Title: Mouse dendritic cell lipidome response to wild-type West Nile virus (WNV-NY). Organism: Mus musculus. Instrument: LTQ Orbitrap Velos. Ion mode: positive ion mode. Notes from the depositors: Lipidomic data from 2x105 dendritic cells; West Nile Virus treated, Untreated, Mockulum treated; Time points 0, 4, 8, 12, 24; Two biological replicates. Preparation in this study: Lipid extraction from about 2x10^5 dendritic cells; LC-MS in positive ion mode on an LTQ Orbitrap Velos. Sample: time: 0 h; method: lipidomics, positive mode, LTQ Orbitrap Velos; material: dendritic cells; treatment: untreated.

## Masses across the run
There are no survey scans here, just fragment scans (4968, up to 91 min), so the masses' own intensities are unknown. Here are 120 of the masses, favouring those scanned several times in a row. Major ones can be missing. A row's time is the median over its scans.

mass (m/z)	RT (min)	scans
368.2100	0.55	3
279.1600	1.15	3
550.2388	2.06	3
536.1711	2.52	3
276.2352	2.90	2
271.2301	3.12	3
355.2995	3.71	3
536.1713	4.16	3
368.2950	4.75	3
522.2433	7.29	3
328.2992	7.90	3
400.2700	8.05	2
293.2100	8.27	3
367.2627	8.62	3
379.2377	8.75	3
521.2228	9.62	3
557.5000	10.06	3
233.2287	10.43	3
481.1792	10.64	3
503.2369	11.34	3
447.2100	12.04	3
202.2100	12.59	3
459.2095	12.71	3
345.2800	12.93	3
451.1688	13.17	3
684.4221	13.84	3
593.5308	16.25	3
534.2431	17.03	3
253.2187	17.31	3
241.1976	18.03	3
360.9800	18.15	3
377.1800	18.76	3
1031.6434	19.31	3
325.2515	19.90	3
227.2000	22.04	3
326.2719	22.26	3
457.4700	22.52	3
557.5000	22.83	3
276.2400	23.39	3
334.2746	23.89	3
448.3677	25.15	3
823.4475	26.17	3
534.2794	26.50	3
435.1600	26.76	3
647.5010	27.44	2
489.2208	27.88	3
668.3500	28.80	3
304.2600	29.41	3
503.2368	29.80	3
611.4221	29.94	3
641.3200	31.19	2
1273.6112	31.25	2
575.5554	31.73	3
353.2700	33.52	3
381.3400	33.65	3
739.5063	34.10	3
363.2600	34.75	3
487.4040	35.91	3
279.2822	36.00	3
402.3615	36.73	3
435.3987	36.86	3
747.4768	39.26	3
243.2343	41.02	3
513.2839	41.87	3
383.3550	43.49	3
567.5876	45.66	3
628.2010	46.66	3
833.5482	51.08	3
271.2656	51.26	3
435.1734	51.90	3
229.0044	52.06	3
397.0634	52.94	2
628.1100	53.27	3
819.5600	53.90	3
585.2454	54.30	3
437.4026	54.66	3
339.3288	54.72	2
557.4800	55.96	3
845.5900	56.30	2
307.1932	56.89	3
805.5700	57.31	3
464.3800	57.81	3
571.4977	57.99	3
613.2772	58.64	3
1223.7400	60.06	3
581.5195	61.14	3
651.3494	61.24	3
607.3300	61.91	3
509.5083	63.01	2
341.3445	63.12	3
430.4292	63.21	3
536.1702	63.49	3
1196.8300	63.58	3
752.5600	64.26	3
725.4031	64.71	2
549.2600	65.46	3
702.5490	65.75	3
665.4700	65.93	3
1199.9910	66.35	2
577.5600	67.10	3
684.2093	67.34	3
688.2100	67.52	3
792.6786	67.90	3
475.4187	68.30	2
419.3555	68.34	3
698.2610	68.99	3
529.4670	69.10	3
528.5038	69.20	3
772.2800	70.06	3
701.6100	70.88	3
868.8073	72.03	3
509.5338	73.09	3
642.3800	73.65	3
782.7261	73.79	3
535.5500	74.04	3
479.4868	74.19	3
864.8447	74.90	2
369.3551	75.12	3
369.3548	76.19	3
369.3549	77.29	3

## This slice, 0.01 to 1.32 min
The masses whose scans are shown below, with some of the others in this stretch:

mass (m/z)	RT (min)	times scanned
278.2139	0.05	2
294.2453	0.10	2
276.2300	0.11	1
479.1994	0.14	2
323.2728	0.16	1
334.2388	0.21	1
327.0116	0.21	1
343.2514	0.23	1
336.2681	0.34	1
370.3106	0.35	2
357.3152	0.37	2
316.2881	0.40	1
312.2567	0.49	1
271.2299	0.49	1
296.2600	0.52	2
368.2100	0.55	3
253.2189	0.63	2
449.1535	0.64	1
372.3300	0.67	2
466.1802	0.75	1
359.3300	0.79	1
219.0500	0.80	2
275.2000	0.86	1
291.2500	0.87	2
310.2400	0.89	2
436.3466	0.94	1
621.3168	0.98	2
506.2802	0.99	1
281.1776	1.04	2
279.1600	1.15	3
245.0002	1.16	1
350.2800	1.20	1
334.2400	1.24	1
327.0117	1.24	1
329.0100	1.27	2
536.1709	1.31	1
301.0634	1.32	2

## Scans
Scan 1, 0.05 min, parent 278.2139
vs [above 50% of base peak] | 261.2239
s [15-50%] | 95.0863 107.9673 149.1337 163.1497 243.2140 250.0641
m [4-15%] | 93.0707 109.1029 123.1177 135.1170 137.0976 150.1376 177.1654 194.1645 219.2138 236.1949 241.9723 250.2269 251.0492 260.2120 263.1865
Low-mass fragments fit 163.1497 C12H19+, 149.1337 C11H17+, 137.0976 C9H13O+, 123.1177 C9H15+, 95.0863 C7H11+, 93.0707 C7H9+. No confident formula. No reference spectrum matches.

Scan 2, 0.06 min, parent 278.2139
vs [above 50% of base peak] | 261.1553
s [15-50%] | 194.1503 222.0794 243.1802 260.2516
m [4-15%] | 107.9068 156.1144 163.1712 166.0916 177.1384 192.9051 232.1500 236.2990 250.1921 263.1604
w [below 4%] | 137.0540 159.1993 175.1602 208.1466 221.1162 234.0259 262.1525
Tentative composition C17H28NO2+. Some main peaks are unassigned, so the spectrum may be mixed.

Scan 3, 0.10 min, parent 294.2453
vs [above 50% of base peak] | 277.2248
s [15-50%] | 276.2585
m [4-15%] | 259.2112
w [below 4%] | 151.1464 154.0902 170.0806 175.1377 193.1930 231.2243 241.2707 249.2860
Tentative composition C18H32NO2+. Some main peaks are unassigned, so the spectrum may be mixed.

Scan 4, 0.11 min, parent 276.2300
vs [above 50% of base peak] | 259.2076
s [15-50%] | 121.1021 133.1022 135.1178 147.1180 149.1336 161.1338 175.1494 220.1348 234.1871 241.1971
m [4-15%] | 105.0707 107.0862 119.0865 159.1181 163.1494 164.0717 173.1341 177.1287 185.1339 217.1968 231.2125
No confident formula. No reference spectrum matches.

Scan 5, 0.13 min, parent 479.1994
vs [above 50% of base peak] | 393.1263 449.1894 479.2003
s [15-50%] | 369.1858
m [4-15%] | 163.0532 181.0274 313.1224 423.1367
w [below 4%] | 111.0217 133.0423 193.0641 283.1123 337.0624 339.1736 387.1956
Precursor loses CH2O to 449.1894, C4H8 to 423.1367. Formula candidates: C21H37O8P2+, score 0.31. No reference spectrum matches.

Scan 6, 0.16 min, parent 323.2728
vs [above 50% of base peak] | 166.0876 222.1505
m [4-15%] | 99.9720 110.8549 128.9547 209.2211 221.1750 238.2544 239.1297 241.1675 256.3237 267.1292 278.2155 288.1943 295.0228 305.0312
Formula candidates: C19H35N2O2+, score 0.27. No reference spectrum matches.

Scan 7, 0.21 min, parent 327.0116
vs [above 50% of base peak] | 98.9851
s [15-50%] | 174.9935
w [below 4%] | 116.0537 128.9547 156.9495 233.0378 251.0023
Tentative composition C9H19Cl3O4P+. Confidence 0.70. Likely class: Organic phosphoric acids and derivatives.

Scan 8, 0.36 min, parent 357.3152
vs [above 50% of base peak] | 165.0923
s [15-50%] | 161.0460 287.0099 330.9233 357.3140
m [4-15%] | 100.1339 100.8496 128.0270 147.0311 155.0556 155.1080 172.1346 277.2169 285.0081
Low-mass fragments fit 155.1080 C9H15O2+. Formula candidates: C20H41N2O3+, score 0.10. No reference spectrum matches.

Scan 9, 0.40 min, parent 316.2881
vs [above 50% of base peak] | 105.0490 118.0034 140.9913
Tentative composition C18H38NO3+.

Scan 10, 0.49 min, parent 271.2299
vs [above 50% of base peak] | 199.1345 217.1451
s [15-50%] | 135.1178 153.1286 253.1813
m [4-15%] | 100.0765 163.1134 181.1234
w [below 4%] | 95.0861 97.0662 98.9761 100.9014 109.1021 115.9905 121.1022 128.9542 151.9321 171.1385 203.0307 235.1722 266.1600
Low-mass fragments fit 153.1286 C10H17O+. No confident formula. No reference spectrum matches.

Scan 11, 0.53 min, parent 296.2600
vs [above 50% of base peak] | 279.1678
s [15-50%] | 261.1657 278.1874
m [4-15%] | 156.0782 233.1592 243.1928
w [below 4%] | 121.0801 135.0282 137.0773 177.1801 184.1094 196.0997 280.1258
Ion formula C18H34NO2+; adduct and structure open. A better scan would help confirm this. Some main peaks are unassigned, so the spectrum may be mixed.

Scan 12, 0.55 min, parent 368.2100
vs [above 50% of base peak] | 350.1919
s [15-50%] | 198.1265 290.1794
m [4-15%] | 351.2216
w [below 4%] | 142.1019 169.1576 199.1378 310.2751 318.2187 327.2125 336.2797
Tentative composition C19H30NO6+. Some main peaks are unassigned, so the spectrum may be mixed.

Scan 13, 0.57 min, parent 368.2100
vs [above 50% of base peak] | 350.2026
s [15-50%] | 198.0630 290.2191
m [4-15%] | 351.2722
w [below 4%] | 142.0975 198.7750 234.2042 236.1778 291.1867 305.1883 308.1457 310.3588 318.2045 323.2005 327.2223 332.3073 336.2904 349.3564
Tentative composition C19H30NO6+. A better scan would help confirm this.

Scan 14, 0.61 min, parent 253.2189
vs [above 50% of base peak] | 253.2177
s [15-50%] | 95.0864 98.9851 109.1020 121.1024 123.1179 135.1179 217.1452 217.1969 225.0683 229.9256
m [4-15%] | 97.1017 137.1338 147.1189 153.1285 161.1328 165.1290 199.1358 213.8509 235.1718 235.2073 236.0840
Ion formula C16H29O2+; adduct and structure open. Confidence 0.93.
Annotated peaks: m/z 253.2177 C16H29O2+ precursor; m/z 235.2073 C16H27O+; m/z 217.1969 C16H25+; m/z 165.1290 C11H17O+; m/z 153.1285 C10H17O+; m/z 137.1338 C10H17+; m/z 135.1179 C10H15+; m/z 123.1179 C9H15+; m/z 121.1024 C9H13+; m/z 109.1020 C8H13+; m/z 97.1017 C7H13+; m/z 95.0864 C7H11+

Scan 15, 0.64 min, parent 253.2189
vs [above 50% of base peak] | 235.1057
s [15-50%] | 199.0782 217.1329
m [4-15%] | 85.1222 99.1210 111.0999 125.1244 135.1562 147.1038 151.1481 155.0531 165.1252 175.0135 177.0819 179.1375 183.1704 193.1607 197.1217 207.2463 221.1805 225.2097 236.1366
Ion formula C16H29O2+; adduct and structure open. A better scan would help confirm this. Some main peaks are unassigned, so the spectrum may be mixed.

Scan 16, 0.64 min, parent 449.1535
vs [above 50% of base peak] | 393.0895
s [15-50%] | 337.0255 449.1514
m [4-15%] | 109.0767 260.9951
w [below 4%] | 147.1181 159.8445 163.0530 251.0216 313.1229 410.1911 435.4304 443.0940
Tentative composition C19H31O8P2+. A better scan would help confirm this. Confidence 0.67.
Structure candidates for C19H30O8P2 [M+H]+, most likely first: CC(C)(C)c1ccc(OP2(=O)OCC3(COP(=O)(O)OC3)CO2)c(C(C)(C)C)c1 (32%); none of these (68%)
Annotated peaks: m/z 449.1514 C19H31O8P2+ precursor; m/z 393.0895 C15H23O8P2+; m/z 337.0255 C11H15O8P2+; m/z 260.9951 C5H11O8P2+

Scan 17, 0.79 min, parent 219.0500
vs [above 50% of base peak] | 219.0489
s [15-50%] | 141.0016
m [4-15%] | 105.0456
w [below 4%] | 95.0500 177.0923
Likely Diphenylsulfone, O=S(=O)(c1ccccc1)c1ccccc1 or a close isomer (C12H10O2S, [M+H]+). Confidence 0.87. Likely class: Benzene and substituted derivatives.
Structure candidates for C12H10O2S [M+H]+, most likely first: Diphenylsulfone, O=S(=O)(c1ccccc1)c1ccccc1 (46%); none of these (54%)
Annotated peaks: m/z 219.0489 C12H11O2S+ precursor; m/z 141.0016 C6H5O2S+; m/z 95.0500 C6H7O+

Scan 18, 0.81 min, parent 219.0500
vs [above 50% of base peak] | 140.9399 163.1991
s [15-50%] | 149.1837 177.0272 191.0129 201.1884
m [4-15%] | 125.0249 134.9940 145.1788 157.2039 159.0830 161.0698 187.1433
Tentative composition C12H11O2S+. A better scan would help confirm this. Some main peaks are unassigned, so the spectrum may be mixed.

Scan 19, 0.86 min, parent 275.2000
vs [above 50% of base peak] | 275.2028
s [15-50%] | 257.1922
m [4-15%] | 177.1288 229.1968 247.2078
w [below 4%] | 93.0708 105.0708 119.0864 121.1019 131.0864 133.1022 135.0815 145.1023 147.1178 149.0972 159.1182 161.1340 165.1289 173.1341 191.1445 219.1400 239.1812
Tentative composition C18H27O2+. Confidence 0.80.
Structure candidates for C18H26O2 [M+H]+, most likely first: Nandrolone, CC12CCC3C4CCC(=O)C=C4CCC3C1CCC2O (9%); CC12CCC3C4=CC(=O)CCC4CCC3C1CCC2O (7%); none of these (84%)
Annotated peaks: m/z 275.2028 C18H27O2+ precursor; m/z 257.1922 C18H25O+; m/z 247.2078 C17H27O+; m/z 239.1812 C18H23+; m/z 229.1968 C17H25+; m/z 219.1400 C14H19O2+; m/z 191.1445 C13H19O+; m/z 177.1288 C12H17O+; m/z 173.1341 C13H17+; m/z 165.1289 C11H17O+; m/z 161.1340 C12H17+; m/z 159.1182 C12H15+; m/z 149.0972 C10H13O+; m/z 147.1178 C11H15+; m/z 145.1023 C11H13+; m/z 135.0815 C9H11O+; m/z 133.1022 C10H13+; m/z 131.0864 C10H11+; m/z 121.1019 C9H13+; m/z 119.0864 C9H11+; m/z 105.0708 C8H9+; m/z 93.0708 C7H9+

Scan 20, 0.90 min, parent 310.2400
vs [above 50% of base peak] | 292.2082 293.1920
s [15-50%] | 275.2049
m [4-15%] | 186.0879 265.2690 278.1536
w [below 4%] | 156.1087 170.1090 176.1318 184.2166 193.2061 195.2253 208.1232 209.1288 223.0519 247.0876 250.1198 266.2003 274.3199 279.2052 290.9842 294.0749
Ion formula C18H32NO3+; adduct and structure open. A better scan would help confirm this. Some main peaks are unassigned, so the spectrum may be mixed.

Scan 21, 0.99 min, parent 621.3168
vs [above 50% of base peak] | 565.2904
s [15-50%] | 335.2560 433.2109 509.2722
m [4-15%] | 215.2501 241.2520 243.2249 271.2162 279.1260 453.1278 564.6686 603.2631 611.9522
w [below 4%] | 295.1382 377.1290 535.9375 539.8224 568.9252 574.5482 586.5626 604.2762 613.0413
C33H51O7P2+; most likely C33H50O7P2 as [M+H]+. No structure assigned. Confidence 0.89. Likely class: Benzene and substituted derivatives. A better scan would help confirm this.
Structure candidates for C33H50O7P2 [M+H]+, most likely first: CC(C)(C)c1ccc(OP2OCC3(CO2)COP(=O)(Oc2ccc(C(C)(C)C)cc2C(C)(C)C)OC3)c(C(C)(C)C)c1 (29%); CC(C)(C)c1ccc(OP2(=O)OCC3(CO2)COP(=O)(c2ccc(C(C)(C)C)cc2C(C)(C)C)OC3)c(C(C)(C)C)c1 (in silico) (3%); none of these (68%)
Annotated peaks: m/z 565.2904 C30H47O6P2+; m/z 453.1278 C21H27O7P2+; m/z 433.2109 C24H35O3P2+

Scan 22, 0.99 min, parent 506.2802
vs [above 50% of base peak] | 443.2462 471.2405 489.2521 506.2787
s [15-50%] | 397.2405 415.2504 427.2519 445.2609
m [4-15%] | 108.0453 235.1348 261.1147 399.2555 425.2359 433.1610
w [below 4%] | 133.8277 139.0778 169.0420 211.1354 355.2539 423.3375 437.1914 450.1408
Precursor loses NH3 to 489.2521. Formula candidates: C27H40NO8+, score 0.78. The first would be C27H36O8 as [M+NH4]+. Assuming C27H40NO8+: fragments: 489.2521 C27H37O8+, 471.2405 C27H35O7+, 445.2609 C26H37O6+, 443.2462 C26H35O6+, 427.2519 C26H35O5+, 425.2359 C26H33O5+, 415.2504 C25H35O5+, 399.2555 C25H35O4+, 397.2405 C25H33O4+, 261.1147 C15H17O4+, 235.1348 C14H19O3+. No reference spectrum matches.

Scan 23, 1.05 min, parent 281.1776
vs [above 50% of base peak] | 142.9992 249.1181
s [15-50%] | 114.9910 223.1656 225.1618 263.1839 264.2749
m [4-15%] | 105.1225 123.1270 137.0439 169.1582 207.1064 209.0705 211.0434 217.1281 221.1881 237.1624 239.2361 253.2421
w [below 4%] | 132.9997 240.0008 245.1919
Ion formula C16H25O4+; adduct and structure open. A better scan would help confirm this. Some main peaks are unassigned, so the spectrum may be mixed.

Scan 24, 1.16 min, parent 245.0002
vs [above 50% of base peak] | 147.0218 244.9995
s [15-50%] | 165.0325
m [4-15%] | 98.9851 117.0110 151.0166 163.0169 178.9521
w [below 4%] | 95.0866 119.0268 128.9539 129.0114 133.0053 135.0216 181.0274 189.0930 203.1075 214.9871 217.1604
Likely calcium adduct ion: CaC4H12NO6Cl+. Confidence 0.56.

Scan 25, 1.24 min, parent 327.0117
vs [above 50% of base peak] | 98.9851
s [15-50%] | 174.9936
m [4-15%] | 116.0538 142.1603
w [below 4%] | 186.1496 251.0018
C9H19Cl3O4P+; most likely C9H18Cl3O4P as [M+H]+. No structure assigned. Confidence 0.75. Likely class: Organic phosphoric acids and derivatives.
Structure candidates for C9H18Cl3O4P [M+H]+, most likely first: Tris(1-chloro-2-propyl)phosphate, CC(CCl)OP(=O)(OC(C)CCl)OC(C)CCl (9%); Tris(2-chloropropyl) phosphate, CC(Cl)COP(=O)(OCC(C)Cl)OCC(C)Cl (4%); Tris(3-chloropropyl) phosphate, O=P(OCCCCl)(OCCCCl)OCCCCl (3%); none of these (84%)

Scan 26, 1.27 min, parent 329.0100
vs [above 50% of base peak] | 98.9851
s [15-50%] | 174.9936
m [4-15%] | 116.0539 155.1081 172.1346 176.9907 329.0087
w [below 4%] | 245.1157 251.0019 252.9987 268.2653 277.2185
Reads as inorganic or metal-containing ion. A better scan would help confirm this. Confidence 0.72.

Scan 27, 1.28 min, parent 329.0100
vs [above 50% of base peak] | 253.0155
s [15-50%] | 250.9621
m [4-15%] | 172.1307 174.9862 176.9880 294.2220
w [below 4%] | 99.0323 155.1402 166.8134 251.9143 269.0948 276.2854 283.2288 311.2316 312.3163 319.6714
Reads as inorganic or metal-containing ion. A better scan would help confirm this. Confidence 0.75.

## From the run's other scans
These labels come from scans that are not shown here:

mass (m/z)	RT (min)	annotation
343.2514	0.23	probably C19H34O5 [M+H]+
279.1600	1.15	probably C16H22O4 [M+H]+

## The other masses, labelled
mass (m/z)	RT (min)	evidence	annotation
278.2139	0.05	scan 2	tentatively C17H28NO2+ (the spectrum may be mixed)
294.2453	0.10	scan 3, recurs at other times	tentatively C18H32NO2+ (the spectrum may be mixed) (perhaps background, or a peak's tail)
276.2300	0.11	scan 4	no label
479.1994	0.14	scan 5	no label
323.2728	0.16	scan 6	no label
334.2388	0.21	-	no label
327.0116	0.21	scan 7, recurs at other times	tentatively C9H19Cl3O4P+ (perhaps background, or a peak's tail)
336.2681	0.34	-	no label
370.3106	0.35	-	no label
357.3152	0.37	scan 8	no label
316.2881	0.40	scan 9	tentatively C18H38NO3+
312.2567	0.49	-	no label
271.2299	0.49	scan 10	no label
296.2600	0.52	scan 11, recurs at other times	probably C18H34NO2+ (the spectrum may be mixed) (perhaps background, or a peak's tail)
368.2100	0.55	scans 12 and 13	tentatively C19H30NO6+ (the spectrum may be mixed)
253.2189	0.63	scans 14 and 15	C16H29O2+
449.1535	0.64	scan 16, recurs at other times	tentatively C19H31O8P2+ (perhaps background, or a peak's tail)
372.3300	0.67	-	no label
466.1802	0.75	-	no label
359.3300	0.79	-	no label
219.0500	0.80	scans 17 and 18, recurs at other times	likely Diphenylsulfone or an isomer, C12H10O2S [M+H]+, usually a lab contaminant (perhaps background, or a peak's tail)
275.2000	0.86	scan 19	tentatively C18H27O2+
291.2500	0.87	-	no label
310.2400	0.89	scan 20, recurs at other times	probably C18H32NO3+ (the spectrum may be mixed) (perhaps background, or a peak's tail)
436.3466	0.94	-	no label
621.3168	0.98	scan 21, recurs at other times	probably C33H50O7P2 [M+H]+ (perhaps background, or a peak's tail)
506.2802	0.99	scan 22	no label
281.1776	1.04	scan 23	probably C16H25O4+ (the spectrum may be mixed)
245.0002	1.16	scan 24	probably a calcium adduct ion
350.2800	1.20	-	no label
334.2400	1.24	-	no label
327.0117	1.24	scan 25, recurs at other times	probably C9H18Cl3O4P [M+H]+ (perhaps background, or a peak's tail)
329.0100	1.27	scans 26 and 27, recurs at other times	probably an inorganic or metal-containing ion (perhaps background, or a peak's tail)
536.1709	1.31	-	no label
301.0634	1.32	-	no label